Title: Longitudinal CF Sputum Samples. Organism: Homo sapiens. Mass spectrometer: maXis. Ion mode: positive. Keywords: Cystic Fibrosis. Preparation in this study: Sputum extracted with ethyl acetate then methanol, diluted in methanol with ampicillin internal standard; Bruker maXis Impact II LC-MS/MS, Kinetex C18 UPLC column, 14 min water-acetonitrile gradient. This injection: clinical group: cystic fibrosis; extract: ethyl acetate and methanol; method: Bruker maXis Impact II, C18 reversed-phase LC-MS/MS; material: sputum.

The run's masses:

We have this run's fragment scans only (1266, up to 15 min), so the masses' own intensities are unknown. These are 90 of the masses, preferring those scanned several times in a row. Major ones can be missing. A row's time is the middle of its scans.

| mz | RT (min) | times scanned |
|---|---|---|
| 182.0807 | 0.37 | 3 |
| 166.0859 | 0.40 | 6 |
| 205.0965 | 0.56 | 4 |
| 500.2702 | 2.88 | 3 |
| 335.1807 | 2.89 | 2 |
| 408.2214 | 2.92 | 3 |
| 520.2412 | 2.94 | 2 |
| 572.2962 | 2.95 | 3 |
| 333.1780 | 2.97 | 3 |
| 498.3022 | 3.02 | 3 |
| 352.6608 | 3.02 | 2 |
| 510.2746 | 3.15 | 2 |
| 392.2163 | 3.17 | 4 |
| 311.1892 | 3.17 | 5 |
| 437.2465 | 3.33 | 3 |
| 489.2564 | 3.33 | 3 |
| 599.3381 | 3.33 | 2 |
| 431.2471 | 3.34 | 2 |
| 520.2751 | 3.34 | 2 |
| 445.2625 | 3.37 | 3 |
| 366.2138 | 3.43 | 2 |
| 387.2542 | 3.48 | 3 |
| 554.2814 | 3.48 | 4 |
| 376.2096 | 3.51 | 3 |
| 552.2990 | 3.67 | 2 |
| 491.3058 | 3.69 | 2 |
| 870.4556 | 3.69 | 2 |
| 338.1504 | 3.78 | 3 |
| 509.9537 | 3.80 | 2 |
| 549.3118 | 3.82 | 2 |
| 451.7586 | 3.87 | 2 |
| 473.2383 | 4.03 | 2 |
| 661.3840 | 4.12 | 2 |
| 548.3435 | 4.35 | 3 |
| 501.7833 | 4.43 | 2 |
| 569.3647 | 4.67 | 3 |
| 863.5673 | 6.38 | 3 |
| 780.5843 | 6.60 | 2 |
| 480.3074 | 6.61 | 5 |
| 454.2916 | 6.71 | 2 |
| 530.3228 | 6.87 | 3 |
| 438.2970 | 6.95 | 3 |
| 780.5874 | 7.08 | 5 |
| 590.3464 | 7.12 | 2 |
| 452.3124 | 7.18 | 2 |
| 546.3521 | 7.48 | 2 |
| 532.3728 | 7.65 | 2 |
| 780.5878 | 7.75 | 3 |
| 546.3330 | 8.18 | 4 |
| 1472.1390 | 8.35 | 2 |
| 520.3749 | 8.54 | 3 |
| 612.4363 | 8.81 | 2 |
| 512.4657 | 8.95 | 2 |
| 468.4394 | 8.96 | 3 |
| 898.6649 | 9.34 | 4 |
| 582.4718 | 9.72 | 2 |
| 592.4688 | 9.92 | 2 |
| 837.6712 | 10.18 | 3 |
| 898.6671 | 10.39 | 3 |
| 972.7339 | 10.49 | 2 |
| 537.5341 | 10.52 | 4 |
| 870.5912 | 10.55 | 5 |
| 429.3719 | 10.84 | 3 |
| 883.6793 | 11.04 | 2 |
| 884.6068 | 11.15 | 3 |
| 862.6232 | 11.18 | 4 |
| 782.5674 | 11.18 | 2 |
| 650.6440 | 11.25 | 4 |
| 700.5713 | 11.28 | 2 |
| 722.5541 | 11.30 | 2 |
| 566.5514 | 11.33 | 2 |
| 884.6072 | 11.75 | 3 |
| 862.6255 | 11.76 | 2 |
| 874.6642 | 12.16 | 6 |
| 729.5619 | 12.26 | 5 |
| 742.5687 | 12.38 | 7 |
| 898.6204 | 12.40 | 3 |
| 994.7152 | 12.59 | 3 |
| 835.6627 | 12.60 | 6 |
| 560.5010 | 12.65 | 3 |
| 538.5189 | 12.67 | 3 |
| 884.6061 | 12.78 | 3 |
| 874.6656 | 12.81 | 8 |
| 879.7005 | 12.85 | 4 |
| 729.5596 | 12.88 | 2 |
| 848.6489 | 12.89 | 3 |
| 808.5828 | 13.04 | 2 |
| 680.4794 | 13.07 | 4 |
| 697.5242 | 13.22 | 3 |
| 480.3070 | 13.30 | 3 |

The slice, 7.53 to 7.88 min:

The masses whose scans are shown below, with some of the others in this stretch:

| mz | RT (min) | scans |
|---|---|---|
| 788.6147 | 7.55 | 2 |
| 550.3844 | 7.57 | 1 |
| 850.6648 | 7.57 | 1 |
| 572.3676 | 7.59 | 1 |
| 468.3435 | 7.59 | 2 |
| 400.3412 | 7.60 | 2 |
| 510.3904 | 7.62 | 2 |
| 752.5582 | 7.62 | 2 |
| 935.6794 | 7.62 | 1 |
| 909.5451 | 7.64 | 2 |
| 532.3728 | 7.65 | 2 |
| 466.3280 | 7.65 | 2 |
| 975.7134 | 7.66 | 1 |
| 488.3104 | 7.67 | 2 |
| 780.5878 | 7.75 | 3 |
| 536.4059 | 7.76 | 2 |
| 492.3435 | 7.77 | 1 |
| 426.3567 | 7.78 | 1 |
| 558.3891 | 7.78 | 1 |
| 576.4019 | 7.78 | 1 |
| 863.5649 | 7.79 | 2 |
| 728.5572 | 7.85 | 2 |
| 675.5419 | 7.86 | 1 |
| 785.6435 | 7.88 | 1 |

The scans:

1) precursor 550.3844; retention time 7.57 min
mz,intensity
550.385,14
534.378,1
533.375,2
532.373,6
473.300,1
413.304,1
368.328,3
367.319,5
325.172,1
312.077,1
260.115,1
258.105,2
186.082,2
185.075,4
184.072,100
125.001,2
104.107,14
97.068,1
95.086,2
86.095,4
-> [M+H]+ of LPC 20:1, C28H56NO7P (rule-based lipid annotation).
Peak formulas, by exact mass: 104.107 C5H14NO+; 367.319 C23H43O3+; 550.385 C28H57NO7P+ precursor

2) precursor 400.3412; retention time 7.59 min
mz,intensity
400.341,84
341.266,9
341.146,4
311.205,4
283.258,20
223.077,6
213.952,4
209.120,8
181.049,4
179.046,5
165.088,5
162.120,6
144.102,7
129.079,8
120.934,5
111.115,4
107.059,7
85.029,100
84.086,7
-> Ion formula C23H46NO4+; adduct and structure open. Likely class: Fatty Acyls.
Peak formulas, by exact mass: 85.029 C4H5O2+; 144.102 C7H14NO2+; 400.341 C23H46NO4+ precursor

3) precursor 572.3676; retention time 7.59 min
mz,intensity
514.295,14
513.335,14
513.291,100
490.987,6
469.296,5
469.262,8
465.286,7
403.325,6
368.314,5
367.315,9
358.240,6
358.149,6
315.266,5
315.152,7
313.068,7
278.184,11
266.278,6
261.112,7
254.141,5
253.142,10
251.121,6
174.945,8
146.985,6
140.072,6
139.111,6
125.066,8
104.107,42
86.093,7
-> Appears at about the same time as scan 1, and together they fit one molecule, C28H56NO7P, as [M+H]+ there and [M+Na]+ here. That would make the ion C28H56NNaO7P+.

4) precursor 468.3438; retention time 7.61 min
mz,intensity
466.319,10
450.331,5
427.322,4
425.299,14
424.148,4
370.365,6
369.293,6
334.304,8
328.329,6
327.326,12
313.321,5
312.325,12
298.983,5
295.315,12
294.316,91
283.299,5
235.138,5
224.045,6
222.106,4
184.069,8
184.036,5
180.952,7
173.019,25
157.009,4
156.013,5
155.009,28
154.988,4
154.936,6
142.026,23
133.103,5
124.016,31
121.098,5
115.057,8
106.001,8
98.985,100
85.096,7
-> Best ion formula, uncertain: C23H51NO6P+. A better scan would help confirm this.
Peak formulas, by exact mass: 98.985 H4O4P+; 124.016 C2H7NO3P+; 142.026 C2H9NO4P+; 184.036 C4H11NO5P+; 283.299 C19H39O+; 294.316 C20H40N+; 312.325 C20H42NO+; 327.326 C21H43O2+

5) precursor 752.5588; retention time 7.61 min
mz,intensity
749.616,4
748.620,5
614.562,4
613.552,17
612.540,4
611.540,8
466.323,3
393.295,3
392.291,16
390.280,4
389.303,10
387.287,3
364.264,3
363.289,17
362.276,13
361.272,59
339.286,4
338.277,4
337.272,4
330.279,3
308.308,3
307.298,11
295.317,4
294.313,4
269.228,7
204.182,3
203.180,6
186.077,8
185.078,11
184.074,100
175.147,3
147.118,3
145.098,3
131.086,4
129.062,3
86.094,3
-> Ion formula C43H79NO7P+; adduct and structure open. Likely class: Glycerophospholipids.
Peak formulas, by exact mass: 203.180 C15H23+; 337.272 C21H37O3+; 361.272 C23H37O3+; 363.289 C23H39O3+; 389.303 C25H41O3+; 392.291 C20H43NO4P+; 613.552 C41H73O3+

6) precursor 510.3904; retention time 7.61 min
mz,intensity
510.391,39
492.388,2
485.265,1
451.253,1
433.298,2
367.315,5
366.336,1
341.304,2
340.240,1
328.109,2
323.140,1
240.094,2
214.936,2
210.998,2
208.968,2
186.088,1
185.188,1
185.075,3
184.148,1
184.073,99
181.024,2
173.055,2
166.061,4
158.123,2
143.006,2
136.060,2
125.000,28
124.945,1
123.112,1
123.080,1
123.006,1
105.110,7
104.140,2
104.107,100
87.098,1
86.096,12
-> Lipid LPC O-18:0 (C26H56NO6P, [M+H]+), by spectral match. Compound class: ether lysophosphatidylcholine.
Peak formulas, by exact mass: 86.096 C5H12N+; 104.107 C5H14NO+; 125.000 C2H6O4P+; 510.391 C26H57NO6P+ precursor

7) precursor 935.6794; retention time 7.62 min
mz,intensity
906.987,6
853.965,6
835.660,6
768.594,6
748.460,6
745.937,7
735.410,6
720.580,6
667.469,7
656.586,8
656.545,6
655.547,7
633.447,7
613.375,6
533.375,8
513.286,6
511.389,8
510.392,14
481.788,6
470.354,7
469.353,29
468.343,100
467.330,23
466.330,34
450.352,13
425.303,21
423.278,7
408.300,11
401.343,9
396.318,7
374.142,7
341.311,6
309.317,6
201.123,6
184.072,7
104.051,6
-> Ion formula C46H101N2O12P2+; adduct and structure open. A better scan would help confirm this.
Peak formulas, by exact mass: 201.123 C9H17N2O3+; 468.343 C23H51NO6P+; 469.353 C26H50N2O3P+; 510.392 C33H52NO3+

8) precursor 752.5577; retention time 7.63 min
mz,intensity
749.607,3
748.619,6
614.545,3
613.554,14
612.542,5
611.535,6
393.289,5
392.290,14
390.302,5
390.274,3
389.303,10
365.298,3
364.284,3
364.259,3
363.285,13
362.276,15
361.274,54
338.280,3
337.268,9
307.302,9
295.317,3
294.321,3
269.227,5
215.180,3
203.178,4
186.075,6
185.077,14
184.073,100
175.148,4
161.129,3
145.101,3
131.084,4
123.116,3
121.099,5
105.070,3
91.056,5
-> Ion formula C43H79NO7P+; adduct and structure open. Likely class: Glycerophospholipids.
Peak formulas, by exact mass: 131.084 C10H11+; 269.227 C20H29+; 361.274 C23H37O3+; 389.303 C25H41O3+; 613.554 C41H73O3+

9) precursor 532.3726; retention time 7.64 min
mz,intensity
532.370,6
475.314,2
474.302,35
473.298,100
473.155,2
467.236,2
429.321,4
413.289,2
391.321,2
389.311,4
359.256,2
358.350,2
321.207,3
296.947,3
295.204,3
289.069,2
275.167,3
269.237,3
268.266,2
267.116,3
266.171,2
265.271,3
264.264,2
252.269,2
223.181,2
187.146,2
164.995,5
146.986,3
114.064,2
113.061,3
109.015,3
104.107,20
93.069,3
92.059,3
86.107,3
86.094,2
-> Comes out with scan 6, and the two masses fit one molecule, C26H56NO6P, as [M+H]+ there and [M+Na]+ here. That would make the ion C26H56NNaO6P+.
Structure candidates for C26H56NO6P [M+Na]+, most likely first: CCCCCCCCCCCCCCCCCOCC(COP(=O)([O-])OCC[N+](C)(C)C)OC (7%); 1-O-Hexadecyl-2-O-ethyl-glycero-3-phosphocholine, CCCCCCCCCCCCCCCCOCC(COP(=O)([O-])OCC[N+](C)(C)C)OCC (4%); other (89%)
Peak formulas, by exact mass: 104.107 C5H14NO+; 473.298 C23H47NaO6P+ (C3H9N lost); 532.370 C26H56NNaO6P+ precursor

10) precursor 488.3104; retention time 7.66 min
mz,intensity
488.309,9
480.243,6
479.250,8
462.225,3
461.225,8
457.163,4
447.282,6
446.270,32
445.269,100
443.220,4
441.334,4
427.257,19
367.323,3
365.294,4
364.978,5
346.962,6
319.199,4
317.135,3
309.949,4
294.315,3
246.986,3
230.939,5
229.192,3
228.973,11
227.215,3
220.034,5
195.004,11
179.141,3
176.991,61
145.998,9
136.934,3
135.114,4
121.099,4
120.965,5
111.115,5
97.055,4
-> Likely formula C23H48NO6P ([M+Na]+, ion C23H48NNaO6P+). A better scan would help confirm this.
Peak formulas, by exact mass: 176.991 C3H7NaO5P+; 220.034 C5H12NNaO5P+; 427.257 C21H41NaO5P+ (C2H7NO lost); 445.269 C21H43NaO6P+ (C2H5N lost); 447.282 C21H45NaO6P+ (C2H3N lost); 488.309 C23H48NNaO6P+ precursor

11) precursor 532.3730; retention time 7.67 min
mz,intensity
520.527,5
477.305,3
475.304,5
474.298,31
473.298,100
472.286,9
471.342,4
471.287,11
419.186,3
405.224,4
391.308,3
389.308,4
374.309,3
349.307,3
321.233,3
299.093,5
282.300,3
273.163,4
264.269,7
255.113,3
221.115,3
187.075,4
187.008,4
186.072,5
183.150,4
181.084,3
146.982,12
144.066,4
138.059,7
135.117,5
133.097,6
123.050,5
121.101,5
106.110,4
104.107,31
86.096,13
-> Elutes with scan 6, and together they fit one molecule, C26H56NO6P, as [M+H]+ there and [M+Na]+ here. Likely the lipid LPC O-18:0 (C26H56NO6P, [M+Na]+).
Peak formulas, by exact mass: 86.096 C5H12N+; 104.107 C5H14NO+; 121.101 C9H13+; 135.117 C10H15+; 146.982 C2H5NaO4P+; 473.298 C23H47NaO6P+ (C3H9N lost)

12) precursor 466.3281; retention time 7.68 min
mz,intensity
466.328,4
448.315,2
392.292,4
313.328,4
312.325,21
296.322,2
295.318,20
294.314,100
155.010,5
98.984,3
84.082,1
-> Comes out with scan 10, and the two masses fit one molecule, C23H48NO6P, as [M+Na]+ there and [M+H]+ here. That would make the ion C23H49NO6P+.
Peak formulas, by exact mass: 155.010 C3H8O5P+; 294.314 C20H40N+; 312.325 C20H42NO+; 466.328 C23H49NO6P+ precursor

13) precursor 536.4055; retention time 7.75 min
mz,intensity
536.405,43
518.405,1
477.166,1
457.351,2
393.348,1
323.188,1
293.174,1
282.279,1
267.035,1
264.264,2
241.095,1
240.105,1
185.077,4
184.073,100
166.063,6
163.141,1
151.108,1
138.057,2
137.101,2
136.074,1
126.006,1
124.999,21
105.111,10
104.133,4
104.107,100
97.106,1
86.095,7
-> A weak lead: LPC O-20:1, C28H58NO6P, [M+H]+.
Peak formulas, by exact mass: 86.095 C5H12N+; 104.107 C5H14NO+; 124.999 C2H6O4P+; 166.063 C5H13NO3P+; 536.405 C28H59NO6P+ precursor

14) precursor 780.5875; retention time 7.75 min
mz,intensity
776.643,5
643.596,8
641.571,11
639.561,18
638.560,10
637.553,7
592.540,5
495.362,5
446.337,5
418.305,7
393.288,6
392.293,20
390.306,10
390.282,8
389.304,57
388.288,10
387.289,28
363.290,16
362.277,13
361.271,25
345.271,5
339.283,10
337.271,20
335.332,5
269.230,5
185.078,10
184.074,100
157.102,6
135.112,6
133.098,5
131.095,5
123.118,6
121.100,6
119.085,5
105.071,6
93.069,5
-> Best ion formula, uncertain: C45H83NO7P+.
Peak formulas, by exact mass: 119.085 C9H11+; 121.100 C9H13+; 363.290 C23H39O3+; 387.289 C25H39O3+; 389.304 C25H41O3+; 392.293 C27H38NO+; 592.540 C34H75NO4P+; 638.560 C39H77NO3P+

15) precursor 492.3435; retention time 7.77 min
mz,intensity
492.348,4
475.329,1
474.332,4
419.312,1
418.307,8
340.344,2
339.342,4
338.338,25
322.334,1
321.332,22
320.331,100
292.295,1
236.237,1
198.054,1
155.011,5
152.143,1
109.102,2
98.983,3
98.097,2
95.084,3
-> Likely the lipid LPE O-20:2 (C25H50NO6P, [M+H]+).
Peak formulas, by exact mass: 155.011 C3H8O5P+; 320.331 C22H42N+; 418.307 C22H45NO4P+ (C3H6O2 lost); 474.332 C25H49NO5P+ (H2O lost); 492.348 C25H51NO6P+ precursor

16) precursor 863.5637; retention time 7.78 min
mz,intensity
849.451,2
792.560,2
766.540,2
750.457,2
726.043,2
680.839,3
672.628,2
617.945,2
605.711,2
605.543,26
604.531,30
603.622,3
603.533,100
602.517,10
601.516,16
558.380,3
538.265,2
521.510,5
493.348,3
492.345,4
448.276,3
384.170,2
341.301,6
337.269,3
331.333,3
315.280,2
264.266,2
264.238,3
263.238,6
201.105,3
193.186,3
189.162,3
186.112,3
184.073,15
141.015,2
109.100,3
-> Likely formula C45H83O13P ([M+H]+, ion C45H84O13P+). Likely class: Glycerophospholipids.
Peak formulas, by exact mass: 601.516 C39H69O4+; 603.533 C39H71O4+

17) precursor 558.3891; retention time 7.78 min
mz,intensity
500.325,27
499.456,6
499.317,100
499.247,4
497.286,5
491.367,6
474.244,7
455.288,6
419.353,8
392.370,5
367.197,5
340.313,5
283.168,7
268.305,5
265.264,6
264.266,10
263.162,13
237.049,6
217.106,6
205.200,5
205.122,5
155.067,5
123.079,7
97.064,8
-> Elutes with scan 13, and the two masses fit one molecule, C28H58NO6P, as [M+H]+ there and [M+Na]+ here. So this ion is probably C28H58NNaO6P+.

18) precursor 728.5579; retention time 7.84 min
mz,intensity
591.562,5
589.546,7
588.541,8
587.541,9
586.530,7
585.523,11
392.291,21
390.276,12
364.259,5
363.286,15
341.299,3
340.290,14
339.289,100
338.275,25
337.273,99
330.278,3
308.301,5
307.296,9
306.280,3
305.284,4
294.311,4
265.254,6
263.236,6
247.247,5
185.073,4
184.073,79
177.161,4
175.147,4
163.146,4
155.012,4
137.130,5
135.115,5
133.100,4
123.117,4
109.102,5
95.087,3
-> Ion formula C41H79NO7P+; adduct and structure open.
Peak formulas, by exact mass: 123.117 C9H15+; 263.236 C18H31O+; 305.284 C21H37O+; 337.273 C21H37O3+; 339.289 C21H39O3+; 390.276 C20H41NO4P+; 392.291 C20H43NO4P+; 585.523 C39H69O3+; 586.530 C35H73NO3P+

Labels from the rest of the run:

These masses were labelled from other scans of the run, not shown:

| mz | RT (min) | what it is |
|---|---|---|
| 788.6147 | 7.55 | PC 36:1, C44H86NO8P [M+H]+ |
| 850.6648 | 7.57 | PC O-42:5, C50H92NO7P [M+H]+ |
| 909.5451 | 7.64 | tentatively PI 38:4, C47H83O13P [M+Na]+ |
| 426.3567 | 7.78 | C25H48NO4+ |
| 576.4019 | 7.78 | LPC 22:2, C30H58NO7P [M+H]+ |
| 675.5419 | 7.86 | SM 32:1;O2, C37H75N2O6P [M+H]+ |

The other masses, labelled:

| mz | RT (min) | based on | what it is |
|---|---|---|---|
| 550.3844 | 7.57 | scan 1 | LPC 20:1, C28H56NO7P [M+H]+ |
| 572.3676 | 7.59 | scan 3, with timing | probably [M+Na]+ of the molecule that gives 550.3844 (LPC 20:1) |
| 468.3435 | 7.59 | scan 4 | tentatively C23H51NO6P+ |
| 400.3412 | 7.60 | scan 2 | C23H46NO4+ |
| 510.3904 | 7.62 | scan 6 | putatively LPC O-18:0, C26H56NO6P [M+H]+ |
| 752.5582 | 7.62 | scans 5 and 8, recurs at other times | C43H79NO7P+ (perhaps background, or a peak's tail) |
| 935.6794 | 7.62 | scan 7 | probably C46H101N2O12P2+ |
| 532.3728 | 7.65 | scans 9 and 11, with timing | probably [M+Na]+ of the molecule that gives 510.3904 (putatively LPC O-18:0) |
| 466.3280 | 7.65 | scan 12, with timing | probably [M+H]+ of the molecule that gives 488.3104 (C23H48NO6P) |
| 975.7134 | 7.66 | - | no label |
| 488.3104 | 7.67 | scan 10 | probably C23H48NO6P [M+Na]+ |
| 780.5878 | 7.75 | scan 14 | tentatively C45H83NO7P+ |
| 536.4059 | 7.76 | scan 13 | tentatively LPC O-20:1, C28H58NO6P [M+H]+ |
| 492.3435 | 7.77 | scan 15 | likely LPE O-20:2, C25H50NO6P [M+H]+ |
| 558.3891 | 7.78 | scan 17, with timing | probably [M+Na]+ of the molecule that gives 536.4059 (tentatively LPC O-20:1) |
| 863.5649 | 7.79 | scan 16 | probably C45H83O13P [M+H]+ |
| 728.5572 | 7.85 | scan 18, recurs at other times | C41H79NO7P+ (perhaps background, or a peak's tail) |
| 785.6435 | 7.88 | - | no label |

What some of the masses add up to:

- At 7.57 min, 2 masses probably come from one molecule, LPC 20:1 (C28H56NO7P): 550.3844 [M+H]+ and 572.3676 [M+Na]+.
- At 7.62 min, 2 masses probably come from one molecule, putatively LPC O-18:0 (C26H56NO6P): 510.3904 [M+H]+ and 532.3728 [M+Na]+.
- At 7.67 min, 2 masses probably come from one molecule, C23H48NO6P: 488.3104 [M+Na]+ and 466.3280 [M+H]+.
- At 7.76 min, 2 masses probably come from one molecule, tentatively LPC O-20:1 (C28H58NO6P): 536.4059 [M+H]+ and 558.3891 [M+Na]+.